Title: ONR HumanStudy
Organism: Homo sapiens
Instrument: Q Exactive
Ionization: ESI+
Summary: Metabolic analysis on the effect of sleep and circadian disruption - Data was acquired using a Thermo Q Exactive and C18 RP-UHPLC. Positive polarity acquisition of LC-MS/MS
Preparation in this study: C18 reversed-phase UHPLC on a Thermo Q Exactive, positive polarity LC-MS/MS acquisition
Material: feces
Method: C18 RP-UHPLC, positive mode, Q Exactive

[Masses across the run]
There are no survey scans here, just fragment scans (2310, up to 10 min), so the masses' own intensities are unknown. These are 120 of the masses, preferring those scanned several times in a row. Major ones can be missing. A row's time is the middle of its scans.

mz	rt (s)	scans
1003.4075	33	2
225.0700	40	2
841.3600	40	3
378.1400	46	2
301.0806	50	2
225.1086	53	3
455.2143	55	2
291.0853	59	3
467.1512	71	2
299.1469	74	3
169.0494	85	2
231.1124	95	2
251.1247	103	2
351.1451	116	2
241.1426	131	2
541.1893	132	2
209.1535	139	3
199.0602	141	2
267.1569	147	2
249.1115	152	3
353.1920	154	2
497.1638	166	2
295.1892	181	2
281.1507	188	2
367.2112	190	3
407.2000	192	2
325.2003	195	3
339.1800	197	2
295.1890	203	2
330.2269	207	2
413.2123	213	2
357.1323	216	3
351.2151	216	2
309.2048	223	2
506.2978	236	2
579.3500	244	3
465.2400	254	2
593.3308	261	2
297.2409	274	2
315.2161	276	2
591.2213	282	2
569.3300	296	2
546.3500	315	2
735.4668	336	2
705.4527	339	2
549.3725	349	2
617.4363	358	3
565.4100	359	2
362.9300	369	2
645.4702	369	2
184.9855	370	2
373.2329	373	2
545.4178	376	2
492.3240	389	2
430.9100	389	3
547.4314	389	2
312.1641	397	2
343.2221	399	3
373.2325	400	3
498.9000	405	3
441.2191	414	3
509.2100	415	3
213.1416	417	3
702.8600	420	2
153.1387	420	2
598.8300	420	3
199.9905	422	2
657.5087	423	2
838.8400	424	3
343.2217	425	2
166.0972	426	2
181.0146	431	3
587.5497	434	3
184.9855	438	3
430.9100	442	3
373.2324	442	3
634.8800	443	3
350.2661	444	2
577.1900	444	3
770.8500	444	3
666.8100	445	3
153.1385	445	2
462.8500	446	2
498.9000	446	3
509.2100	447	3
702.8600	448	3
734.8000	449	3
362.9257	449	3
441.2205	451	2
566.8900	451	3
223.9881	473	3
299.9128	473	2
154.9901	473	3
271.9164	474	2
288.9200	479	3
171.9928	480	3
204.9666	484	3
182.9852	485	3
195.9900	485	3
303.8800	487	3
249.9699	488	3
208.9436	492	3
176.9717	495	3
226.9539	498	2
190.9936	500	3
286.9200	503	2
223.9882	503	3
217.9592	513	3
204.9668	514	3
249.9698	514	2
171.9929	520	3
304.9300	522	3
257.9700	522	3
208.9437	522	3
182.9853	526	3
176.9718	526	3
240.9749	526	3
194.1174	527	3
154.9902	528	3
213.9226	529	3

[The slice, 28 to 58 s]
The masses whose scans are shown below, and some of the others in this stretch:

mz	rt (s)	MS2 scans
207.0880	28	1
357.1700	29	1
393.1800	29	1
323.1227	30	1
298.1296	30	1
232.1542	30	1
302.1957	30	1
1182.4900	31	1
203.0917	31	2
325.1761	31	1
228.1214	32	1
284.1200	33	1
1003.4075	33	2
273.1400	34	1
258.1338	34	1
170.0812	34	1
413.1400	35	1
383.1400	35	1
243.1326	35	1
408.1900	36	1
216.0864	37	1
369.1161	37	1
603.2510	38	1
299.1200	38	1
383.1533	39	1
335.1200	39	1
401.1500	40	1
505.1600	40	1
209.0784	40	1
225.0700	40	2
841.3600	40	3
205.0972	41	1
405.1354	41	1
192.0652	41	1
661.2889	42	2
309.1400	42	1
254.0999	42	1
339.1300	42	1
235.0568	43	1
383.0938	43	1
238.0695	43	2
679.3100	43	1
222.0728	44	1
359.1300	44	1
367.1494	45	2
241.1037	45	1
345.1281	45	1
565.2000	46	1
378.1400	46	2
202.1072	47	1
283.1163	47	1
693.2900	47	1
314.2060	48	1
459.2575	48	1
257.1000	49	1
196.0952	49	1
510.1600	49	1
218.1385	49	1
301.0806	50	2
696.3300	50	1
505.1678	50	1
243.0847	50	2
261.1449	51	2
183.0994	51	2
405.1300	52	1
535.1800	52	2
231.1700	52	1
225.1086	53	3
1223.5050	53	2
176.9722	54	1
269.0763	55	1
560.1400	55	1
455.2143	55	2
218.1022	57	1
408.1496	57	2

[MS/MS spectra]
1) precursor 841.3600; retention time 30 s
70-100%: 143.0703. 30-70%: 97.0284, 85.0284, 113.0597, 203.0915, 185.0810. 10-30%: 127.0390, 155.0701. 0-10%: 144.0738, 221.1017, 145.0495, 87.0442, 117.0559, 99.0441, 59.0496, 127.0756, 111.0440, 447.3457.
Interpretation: Small ions: 87.0442 C4H7O2+, 85.0284 C4H5O2+.

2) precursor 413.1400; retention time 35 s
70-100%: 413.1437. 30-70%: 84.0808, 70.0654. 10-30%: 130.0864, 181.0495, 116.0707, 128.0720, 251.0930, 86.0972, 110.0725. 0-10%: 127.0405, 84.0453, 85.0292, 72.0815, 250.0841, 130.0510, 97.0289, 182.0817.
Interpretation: Small ions: 116.0707 C5H10NO2+, 97.0289 C5H5O2+, 86.0972 C5H12N+, 85.0292 C4H5O2+, 84.0808 C5H10N+, 84.0453 C4H6NO+, 72.0815 C4H10N+, 70.0654 C4H8N+. Commonly read as 86.0972 (leucine or isoleucine immonium), 84.0808 (lysine or pipecolate immonium), 70.0654 (proline immonium), though other structures fit. Candidate ion formulas, none certain: C14H25N2O12+, score 0.37.

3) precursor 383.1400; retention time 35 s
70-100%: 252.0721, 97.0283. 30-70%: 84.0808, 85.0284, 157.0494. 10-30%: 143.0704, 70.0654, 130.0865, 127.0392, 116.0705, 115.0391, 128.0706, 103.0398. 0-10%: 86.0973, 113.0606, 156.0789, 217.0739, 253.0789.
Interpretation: Small ions: 116.0705 C5H10NO2+, 115.0391 C5H7O3+, 113.0606 C6H9O2+, 103.0398 C4H7O3+, 86.0973 C5H12N+, 85.0284 C4H5O2+, 84.0808 C5H10N+, 70.0654 C4H8N+. Commonly read as 84.0808 (lysine or pipecolate immonium), 70.0654 (proline immonium), though other structures fit.

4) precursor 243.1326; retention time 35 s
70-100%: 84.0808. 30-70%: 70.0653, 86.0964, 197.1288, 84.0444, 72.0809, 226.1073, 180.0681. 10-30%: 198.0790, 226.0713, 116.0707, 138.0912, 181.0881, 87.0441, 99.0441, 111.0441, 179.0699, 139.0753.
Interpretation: Mass differences fit NH3 to 226.1073. Candidate ion formulas, none certain: C11H19N2O4+, score 0.84. The first would be C11H18N2O4 as [M+H]+. Under C11H19N2O4+: fragments: 226.1073 C11H16NO4+, 197.1288 C10H17N2O2+, 179.0699 C10H11O3+, 139.0753 C8H11O2+, 138.0912 C8H12NO+, 116.0707 C5H10NO2+, 111.0441 C6H7O2+, 99.0441 C5H7O2+, 87.0441 C4H7O2+, 86.0964 C5H12N+, 84.0808 C5H10N+, 84.0444 C4H6NO+, 72.0809 C4H10N+, 70.0653 C4H8N+.

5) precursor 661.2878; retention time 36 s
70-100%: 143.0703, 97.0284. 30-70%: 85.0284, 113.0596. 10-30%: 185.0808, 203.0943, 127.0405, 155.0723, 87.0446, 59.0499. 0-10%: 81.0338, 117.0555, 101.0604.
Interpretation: Best ion formula, uncertain: C27H49O18+.
Fragment ions:
- 185.0808 C9H13O4+
- 143.0703 C7H11O3+
- 117.0555 C5H9O3+
- 113.0596 C6H9O2+
- 101.0604 C5H9O2+
- 97.0284 C5H5O2+
- 87.0446 C4H7O2+
- 85.0284 C4H5O2+
- 81.0338 C5H5O+
- 59.0499 C3H7O+

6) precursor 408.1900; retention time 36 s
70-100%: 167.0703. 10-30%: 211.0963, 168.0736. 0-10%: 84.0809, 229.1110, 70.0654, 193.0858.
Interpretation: Likely formula C17H26O10 ([M+NH4]+, ion C17H30NO10+).
Chance of each structure for C17H26O10 [M+NH4]+:
- COc1cc(CC(O)CO)cc(OC)c1OC1OC(CO)C(O)C(O)C1O: 18%
- Todatriol glucoside, COc1cc(CC(O)COC2OC(CO)C(O)C(O)C2O)cc(O)c1OC: 7%
- COc1cc(CC(O)COC2OC(CO)C(O)C(O)C2O)cc(OC)c1O: 4%
- COc1cc(CC(CO)OC2OC(CO)C(O)C(O)C2O)cc(OC)c1O (in silico): 3%
- other: 68%
Fragment ions:
- 211.0963 C11H15O4+
- 193.0858 C11H13O3+
- 167.0703 C9H11O3+

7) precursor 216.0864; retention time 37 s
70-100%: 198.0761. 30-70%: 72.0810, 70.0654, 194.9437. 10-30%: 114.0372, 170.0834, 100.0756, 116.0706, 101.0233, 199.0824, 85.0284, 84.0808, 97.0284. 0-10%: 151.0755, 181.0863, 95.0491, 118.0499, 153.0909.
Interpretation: Likely Succinyl-L-proline, O=C(O)CCC(=O)N1CCCC1C(=O)O (C9H13NO5, [M+H]+).
Chance of each structure for C9H13NO5 [M+H]+:
- Succinyl-L-proline, O=C(O)CCC(=O)N1CCCC1C(=O)O: 79%
- other: 21%
Fragment ions:
- 198.0761 C9H12NO4+
- 118.0499 C4H8NO3+
- 116.0706 C5H10NO2+
- 101.0233 C4H5O3+
- 100.0756 C5H10NO+
- 97.0284 C5H5O2+
- 95.0491 C6H7O+
- 85.0284 C4H5O2+
- 84.0808 C5H10N+
- 72.0810 C4H10N+
- 70.0654 C4H8N+ pyrrolinium (proline/pyrrolidine immonium)

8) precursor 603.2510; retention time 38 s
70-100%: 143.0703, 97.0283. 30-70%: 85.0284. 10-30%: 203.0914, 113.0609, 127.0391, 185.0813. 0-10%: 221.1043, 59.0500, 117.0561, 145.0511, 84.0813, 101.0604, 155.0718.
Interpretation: Likely formula C24H42O17 ([M+H]+, ion C24H43O17+).
Fragment ions:
- 203.0914 C9H15O5+
- 185.0813 C9H13O4+
- 143.0703 C7H11O3+
- 127.0391 C6H7O3+
- 101.0604 C5H9O2+
- 97.0283 C5H5O2+
- 85.0284 C4H5O2+
- 59.0500 C3H7O+

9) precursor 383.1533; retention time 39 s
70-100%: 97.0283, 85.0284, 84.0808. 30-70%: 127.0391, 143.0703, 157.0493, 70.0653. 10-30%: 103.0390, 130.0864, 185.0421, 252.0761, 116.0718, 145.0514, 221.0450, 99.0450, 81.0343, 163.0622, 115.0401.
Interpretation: Small ions: 103.0390 C4H7O3+, 99.0450 C5H7O2+, 85.0284 C4H5O2+, 84.0808 C5H10N+, 81.0343 C5H5O+, 70.0653 C4H8N+. Commonly read as 84.0808 (lysine or pipecolate immonium), 70.0653 (proline immonium), though other structures fit.

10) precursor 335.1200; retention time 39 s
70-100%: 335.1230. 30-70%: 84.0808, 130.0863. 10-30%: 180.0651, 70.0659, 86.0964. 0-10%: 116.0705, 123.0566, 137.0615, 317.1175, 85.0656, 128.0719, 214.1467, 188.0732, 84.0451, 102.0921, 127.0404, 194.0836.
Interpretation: Small ions: 116.0705 C5H10NO2+, 102.0921 C5H12NO+, 86.0964 C5H12N+, 85.0656 C5H9O+, 84.0808 C5H10N+, 84.0451 C4H6NO+, 70.0659 C4H8N+. Commonly read as 86.0964 (leucine or isoleucine immonium), 84.0808 (lysine or pipecolate immonium), 70.0659 (proline immonium), though other structures fit.

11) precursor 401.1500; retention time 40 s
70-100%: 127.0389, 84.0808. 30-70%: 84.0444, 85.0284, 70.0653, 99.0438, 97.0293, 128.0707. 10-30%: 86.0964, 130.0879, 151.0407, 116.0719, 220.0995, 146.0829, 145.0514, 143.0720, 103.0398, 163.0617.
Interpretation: Small ions: 103.0398 C4H7O3+, 97.0293 C5H5O2+, 86.0964 C5H12N+, 85.0284 C4H5O2+, 84.0808 C5H10N+, 84.0444 C4H6NO+, 70.0653 C4H8N+. Commonly read as 86.0964 (leucine or isoleucine immonium), 84.0808 (lysine or pipecolate immonium), 84.0444 (glutamate or glutamine fragment), though other structures fit. Candidate ion formulas, none certain: C24H21N2O4+, score 0.10.

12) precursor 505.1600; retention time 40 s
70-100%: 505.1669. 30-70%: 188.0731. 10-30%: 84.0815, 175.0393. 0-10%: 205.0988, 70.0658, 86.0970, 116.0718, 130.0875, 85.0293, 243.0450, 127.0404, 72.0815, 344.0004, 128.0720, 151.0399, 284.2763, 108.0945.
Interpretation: Small ions: 86.0970 C5H12N+, 85.0293 C4H5O2+, 84.0815 C5H10N+, 72.0815 C4H10N+, 70.0658 C4H8N+. Commonly read as 86.0970 (leucine or isoleucine immonium), 84.0815 (lysine or pipecolate immonium), 70.0658 (proline immonium), though other structures fit.

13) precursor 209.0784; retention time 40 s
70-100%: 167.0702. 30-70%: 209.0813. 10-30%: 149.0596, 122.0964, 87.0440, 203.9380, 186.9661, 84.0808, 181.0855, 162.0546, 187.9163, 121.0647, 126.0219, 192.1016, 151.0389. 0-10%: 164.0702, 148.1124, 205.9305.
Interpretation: Small ions: 87.0440 C4H7O2+.

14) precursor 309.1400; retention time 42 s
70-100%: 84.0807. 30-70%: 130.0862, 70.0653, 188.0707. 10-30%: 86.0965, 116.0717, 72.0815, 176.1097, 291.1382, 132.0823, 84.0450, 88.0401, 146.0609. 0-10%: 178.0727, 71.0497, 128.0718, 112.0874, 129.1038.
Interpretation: Small ions: 116.0717 C5H10NO2+, 88.0401 C3H6NO2+, 86.0965 C5H12N+, 84.0807 C5H10N+, 84.0450 C4H6NO+, 72.0815 C4H10N+, 71.0497 C4H7O+, 70.0653 C4H8N+. Commonly read as 86.0965 (leucine or isoleucine immonium), 84.0807 (lysine or pipecolate immonium), 70.0653 (proline immonium), though other structures fit. Candidate ion formulas, none certain: C10H21N4O7+, score 0.16.

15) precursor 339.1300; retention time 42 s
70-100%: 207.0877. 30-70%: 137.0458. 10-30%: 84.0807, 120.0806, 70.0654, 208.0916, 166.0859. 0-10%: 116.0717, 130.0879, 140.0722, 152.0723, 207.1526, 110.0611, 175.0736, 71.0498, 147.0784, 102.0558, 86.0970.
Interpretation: Likely formula C14H18N4O6 ([M+H]+, ion C14H19N4O6+). Class: Purine nucleosides.
Fragment ions:
- 207.0877 C9H11N4O2+
- 166.0859 C9H12NO2+
- 137.0458 C5H5N4O+
- 120.0806 C8H10N+
- 116.0717 C5H10NO2+
- 110.0611 C6H8NO+
- 102.0558 C4H8NO2+
- 86.0970 C5H12N+
- 84.0807 C5H10N+
- 71.0498 C4H7O+
- 70.0654 C4H8N+

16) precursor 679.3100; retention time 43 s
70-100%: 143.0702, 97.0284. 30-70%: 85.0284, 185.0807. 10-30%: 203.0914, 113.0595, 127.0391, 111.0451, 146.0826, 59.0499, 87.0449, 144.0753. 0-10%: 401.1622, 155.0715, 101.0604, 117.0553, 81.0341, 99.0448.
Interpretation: Small ions: 117.0553 C5H9O3+, 111.0451 C6H7O2+, 101.0604 C5H9O2+, 99.0448 C5H7O2+, 87.0449 C4H7O2+, 85.0284 C4H5O2+, 81.0341 C5H5O+, 59.0499 C3H7O+.

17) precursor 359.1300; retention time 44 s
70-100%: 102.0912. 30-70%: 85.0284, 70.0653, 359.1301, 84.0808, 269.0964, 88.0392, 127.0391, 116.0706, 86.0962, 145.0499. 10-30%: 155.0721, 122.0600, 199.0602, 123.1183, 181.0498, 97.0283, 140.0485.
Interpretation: Small ions: 116.0706 C5H10NO2+, 88.0392 C3H6NO2+, 86.0962 C5H12N+, 85.0284 C4H5O2+, 84.0808 C5H10N+, 70.0653 C4H8N+. Commonly read as 86.0962 (leucine or isoleucine immonium), 84.0808 (lysine or pipecolate immonium), 70.0653 (proline immonium), though other structures fit. Candidate ion formulas, none certain: C11H23N2O11+, score 0.13.

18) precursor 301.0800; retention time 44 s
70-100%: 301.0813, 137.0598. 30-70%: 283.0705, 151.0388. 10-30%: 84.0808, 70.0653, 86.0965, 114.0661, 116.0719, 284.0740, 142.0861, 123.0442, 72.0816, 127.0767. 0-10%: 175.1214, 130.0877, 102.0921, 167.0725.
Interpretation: Best ion formula, uncertain: C15H13N2O5+.
Fragment ions:
- 301.0813 C15H13N2O5+ precursor
- 283.0705 C15H11N2O4+
- 151.0388 C8H7O3+
- 137.0598 C8H9O2+
- 123.0442 C7H7O2+

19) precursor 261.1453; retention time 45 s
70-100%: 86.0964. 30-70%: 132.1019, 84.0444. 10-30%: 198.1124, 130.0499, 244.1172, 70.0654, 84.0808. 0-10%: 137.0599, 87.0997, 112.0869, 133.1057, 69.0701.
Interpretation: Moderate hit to gamma-Glutamylleucine, CC(C)CC(N=C(O)CCC(N)C(=O)O)C(=O)O; C11H20N2O5 as [M+H]+. The formula is firmer than the structure.
Fragment ions:
- 244.1172 C11H18NO5+
- 198.1124 C10H16NO3+
- 132.1019 C6H14NO2+
- 130.0499 C5H8NO3+
- 86.0964 C5H12N+
- 84.0444 C4H6NO+

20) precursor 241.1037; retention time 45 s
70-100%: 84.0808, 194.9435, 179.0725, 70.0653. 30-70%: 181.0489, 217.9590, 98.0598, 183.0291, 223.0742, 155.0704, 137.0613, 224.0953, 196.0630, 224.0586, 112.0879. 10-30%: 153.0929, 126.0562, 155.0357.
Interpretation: Unassigned.

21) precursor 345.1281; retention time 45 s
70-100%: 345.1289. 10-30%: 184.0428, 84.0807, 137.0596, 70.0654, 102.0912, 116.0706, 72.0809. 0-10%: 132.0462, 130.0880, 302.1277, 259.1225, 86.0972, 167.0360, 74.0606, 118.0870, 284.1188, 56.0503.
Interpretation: Small ions: 118.0870 C5H12NO2+, 116.0706 C5H10NO2+, 86.0972 C5H12N+, 84.0807 C5H10N+, 74.0606 C3H8NO+, 72.0809 C4H10N+, 70.0654 C4H8N+, 56.0503 C3H6N+. Commonly read as 86.0972 (leucine or isoleucine immonium), 84.0807 (lysine or pipecolate immonium), 70.0654 (proline immonium), though other structures fit.

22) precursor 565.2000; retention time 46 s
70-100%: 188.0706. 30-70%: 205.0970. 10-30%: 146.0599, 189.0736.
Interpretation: Best ion formula, uncertain: C26H33N2O12+. This ion alone may not settle the call.
Fragment ions:
- 205.0970 C11H13N2O2+
- 188.0706 C11H10NO2+
- 146.0599 C9H8NO+

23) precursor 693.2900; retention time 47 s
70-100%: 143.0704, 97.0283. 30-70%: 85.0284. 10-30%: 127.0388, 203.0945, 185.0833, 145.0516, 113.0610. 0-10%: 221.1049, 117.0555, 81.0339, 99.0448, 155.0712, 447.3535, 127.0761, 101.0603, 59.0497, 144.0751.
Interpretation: Small ions: 99.0448 C5H7O2+, 85.0284 C4H5O2+, 81.0339 C5H5O+.

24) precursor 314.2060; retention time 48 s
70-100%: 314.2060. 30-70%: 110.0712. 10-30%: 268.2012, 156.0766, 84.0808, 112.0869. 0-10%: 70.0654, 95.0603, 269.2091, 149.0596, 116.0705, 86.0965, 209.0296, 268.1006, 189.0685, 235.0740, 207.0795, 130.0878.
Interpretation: Composition C15H28N3O4+; not identified further.
Fragment ions:
- 314.2060 C15H28N3O4+ precursor
- 268.2012 C14H26N3O2+
- 156.0766 C6H10N3O2+
- 149.0596 C9H9O2+
- 116.0705 C5H10NO2+
- 112.0869 C5H10N3+
- 110.0712 C5H8N3+
- 95.0603 C5H7N2+
- 86.0965 C5H12N+
- 84.0808 C5H10N+
- 70.0654 C4H8N+

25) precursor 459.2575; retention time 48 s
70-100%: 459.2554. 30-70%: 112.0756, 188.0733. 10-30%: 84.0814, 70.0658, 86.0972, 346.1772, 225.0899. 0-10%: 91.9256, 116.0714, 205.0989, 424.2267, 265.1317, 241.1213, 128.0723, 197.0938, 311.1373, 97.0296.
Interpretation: Small ions: 116.0714 C5H10NO2+, 86.0972 C5H12N+, 84.0814 C5H10N+, 70.0658 C4H8N+. Commonly read as 86.0972 (leucine or isoleucine immonium), 84.0814 (lysine or pipecolate immonium), 70.0658 (proline immonium), though other structures fit.

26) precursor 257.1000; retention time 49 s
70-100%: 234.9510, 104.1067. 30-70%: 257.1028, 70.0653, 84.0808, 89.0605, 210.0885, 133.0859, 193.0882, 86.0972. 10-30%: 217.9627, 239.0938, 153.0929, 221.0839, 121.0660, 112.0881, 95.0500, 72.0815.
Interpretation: Small ions: 104.1067 C5H14NO+, 95.0500 C6H7O+, 89.0605 C4H9O2+, 86.0972 C5H12N+, 84.0808 C5H10N+, 72.0815 C4H10N+, 70.0653 C4H8N+. Commonly read as 104.1067 (choline), 89.0605 (polyethylene glycol unit), 86.0972 (leucine or isoleucine immonium), though other structures fit.

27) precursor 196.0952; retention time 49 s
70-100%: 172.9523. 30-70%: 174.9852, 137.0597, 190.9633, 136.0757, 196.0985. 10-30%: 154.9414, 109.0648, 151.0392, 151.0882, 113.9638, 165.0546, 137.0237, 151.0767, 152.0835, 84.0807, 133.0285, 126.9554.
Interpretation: Best ion formula, uncertain: C10H14NO3+. A better scan would help confirm this.

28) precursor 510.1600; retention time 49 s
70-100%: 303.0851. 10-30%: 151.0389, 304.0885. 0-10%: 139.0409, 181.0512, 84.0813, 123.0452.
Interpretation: Likely formula C23H24O12 ([M+NH4]+, ion C23H28NO12+).
Fragment ions:
- 303.0851 C16H15O6+
- 151.0389 C8H7O3+

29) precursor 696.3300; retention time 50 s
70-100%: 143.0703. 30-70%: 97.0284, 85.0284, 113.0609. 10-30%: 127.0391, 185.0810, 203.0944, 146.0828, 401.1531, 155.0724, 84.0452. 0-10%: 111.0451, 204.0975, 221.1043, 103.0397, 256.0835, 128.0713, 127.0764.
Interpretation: Best ion formula, uncertain: C27H54NO19+.
Fragment ions:
- 203.0944 C12H13NO2+•
- 185.0810 C9H13O4+
- 155.0724 C11H9N+•
- 143.0703 C7H11O3+
- 127.0764 C7H11O2+
- 127.0391 C6H7O3+
- 111.0451 C6H7O2+
- 103.0397 C4H7O3+
- 97.0284 C5H5O2+
- 85.0284 C4H5O2+

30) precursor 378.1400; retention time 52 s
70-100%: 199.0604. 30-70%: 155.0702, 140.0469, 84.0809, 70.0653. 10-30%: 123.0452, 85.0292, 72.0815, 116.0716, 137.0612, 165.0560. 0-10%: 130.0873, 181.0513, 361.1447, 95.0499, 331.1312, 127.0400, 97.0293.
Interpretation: Composition C15H24NO10+; not identified further. Class: Tannins.
Fragment ions:
- 199.0604 C9H11O5+
- 155.0702 C8H11O3+
- 140.0469 C7H8O3+•
- 127.0400 C6H7O3+
- 97.0293 C5H5O2+
- 95.0499 C6H7O+
- 85.0292 C4H5O2+

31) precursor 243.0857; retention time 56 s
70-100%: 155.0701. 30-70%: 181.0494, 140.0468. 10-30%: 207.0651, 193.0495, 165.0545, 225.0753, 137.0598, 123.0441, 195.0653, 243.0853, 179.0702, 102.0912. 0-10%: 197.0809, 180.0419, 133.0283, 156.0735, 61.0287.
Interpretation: Likely formula C11H14O6 ([M+H]+, ion C11H15O6+).
Chance of each structure for C11H14O6 [M+H]+:
- 2,3-dihydroxy-1-(4-hydroxy-3,5-dimethoxyphenyl)propan-1-one, COc1cc(C(=O)C(O)CO)cc(OC)c1O: 48%
- methyl 2-hydroxy-2-(4-hydroxy-3,5-dimethoxyphenyl)acetate, COC(=O)C(O)c1cc(OC)c(O)c(OC)c1: 4%
- other: 48%
Fragment ions:
- 243.0853 C11H15O6+ precursor
- 225.0753 C11H13O5+
- 207.0651 C11H11O4+
- 197.0809 C10H13O4+
- 195.0653 C10H11O4+
- 193.0495 C10H9O4+
- 181.0494 C9H9O4+
- 179.0702 C10H11O3+
- 165.0545 C9H9O3+
- 155.0701 C8H11O3+
- 140.0468 C7H8O3+•
- 137.0598 C8H9O2+
- 133.0283 C8H5O2+
- 123.0441 C7H7O2+
- 61.0287 C2H5O2+

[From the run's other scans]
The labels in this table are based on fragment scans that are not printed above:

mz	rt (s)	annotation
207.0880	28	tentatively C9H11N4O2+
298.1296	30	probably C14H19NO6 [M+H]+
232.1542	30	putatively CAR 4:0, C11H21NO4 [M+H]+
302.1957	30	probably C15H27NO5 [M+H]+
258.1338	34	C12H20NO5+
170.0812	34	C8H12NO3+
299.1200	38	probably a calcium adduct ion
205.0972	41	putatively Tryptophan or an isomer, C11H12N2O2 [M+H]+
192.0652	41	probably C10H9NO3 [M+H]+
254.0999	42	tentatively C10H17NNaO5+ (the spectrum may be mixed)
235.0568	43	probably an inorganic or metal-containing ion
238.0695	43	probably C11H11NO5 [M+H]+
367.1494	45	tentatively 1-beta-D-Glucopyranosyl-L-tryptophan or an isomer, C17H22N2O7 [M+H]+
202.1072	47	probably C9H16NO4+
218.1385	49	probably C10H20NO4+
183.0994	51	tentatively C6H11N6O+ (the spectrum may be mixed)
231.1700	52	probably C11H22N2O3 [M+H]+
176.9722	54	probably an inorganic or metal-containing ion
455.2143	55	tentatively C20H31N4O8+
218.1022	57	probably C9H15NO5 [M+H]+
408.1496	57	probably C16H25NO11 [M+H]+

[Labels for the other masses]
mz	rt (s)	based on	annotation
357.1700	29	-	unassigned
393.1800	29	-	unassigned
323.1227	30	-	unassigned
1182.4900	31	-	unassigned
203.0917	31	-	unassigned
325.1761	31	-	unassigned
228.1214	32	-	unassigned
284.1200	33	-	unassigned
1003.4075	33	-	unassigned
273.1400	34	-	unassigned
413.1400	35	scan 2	unassigned
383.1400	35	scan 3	unassigned
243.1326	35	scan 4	unassigned
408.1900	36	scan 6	probably C17H26O10 [M+NH4]+
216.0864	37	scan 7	likely Succinyl-L-proline, C9H13NO5 [M+H]+
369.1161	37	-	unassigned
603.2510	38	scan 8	probably C24H42O17 [M+H]+
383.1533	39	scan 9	unassigned
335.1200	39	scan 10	unassigned
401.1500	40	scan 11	unassigned
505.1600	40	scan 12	unassigned
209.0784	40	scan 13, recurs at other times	unassigned (perhaps background, or a peak's tail)
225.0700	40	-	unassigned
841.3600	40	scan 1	unassigned
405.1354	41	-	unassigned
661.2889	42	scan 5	tentatively C27H49O18+
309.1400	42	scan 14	unassigned
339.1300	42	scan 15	probably C14H18N4O6 [M+H]+
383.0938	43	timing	probably [M+2Na-H]+ of the molecule that gives 339.1300 (C14H18N4O6)
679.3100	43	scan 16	unassigned
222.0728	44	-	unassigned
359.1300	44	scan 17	unassigned
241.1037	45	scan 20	unassigned
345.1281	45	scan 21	unassigned
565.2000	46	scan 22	tentatively C26H33N2O12+
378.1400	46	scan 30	C15H24NO10+
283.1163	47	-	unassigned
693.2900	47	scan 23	unassigned
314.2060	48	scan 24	C15H28N3O4+
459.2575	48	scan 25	unassigned
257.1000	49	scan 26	unassigned
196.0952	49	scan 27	tentatively C10H14NO3+
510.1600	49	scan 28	probably C23H24O12 [M+NH4]+
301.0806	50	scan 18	tentatively C15H13N2O5+
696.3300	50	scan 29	tentatively C27H54NO19+
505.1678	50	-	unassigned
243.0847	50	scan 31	probably C11H14O6 [M+H]+
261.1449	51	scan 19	tentatively gamma-Glutamylleucine or an isomer, C11H20N2O5 [M+H]+
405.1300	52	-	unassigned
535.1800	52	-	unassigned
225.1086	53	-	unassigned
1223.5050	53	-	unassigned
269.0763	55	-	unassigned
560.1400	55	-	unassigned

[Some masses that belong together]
- At 42 s, 2 masses probably come from one molecule, C14H18N4O6: 339.1300 [M+H]+ and 383.0938 [M+2Na-H]+.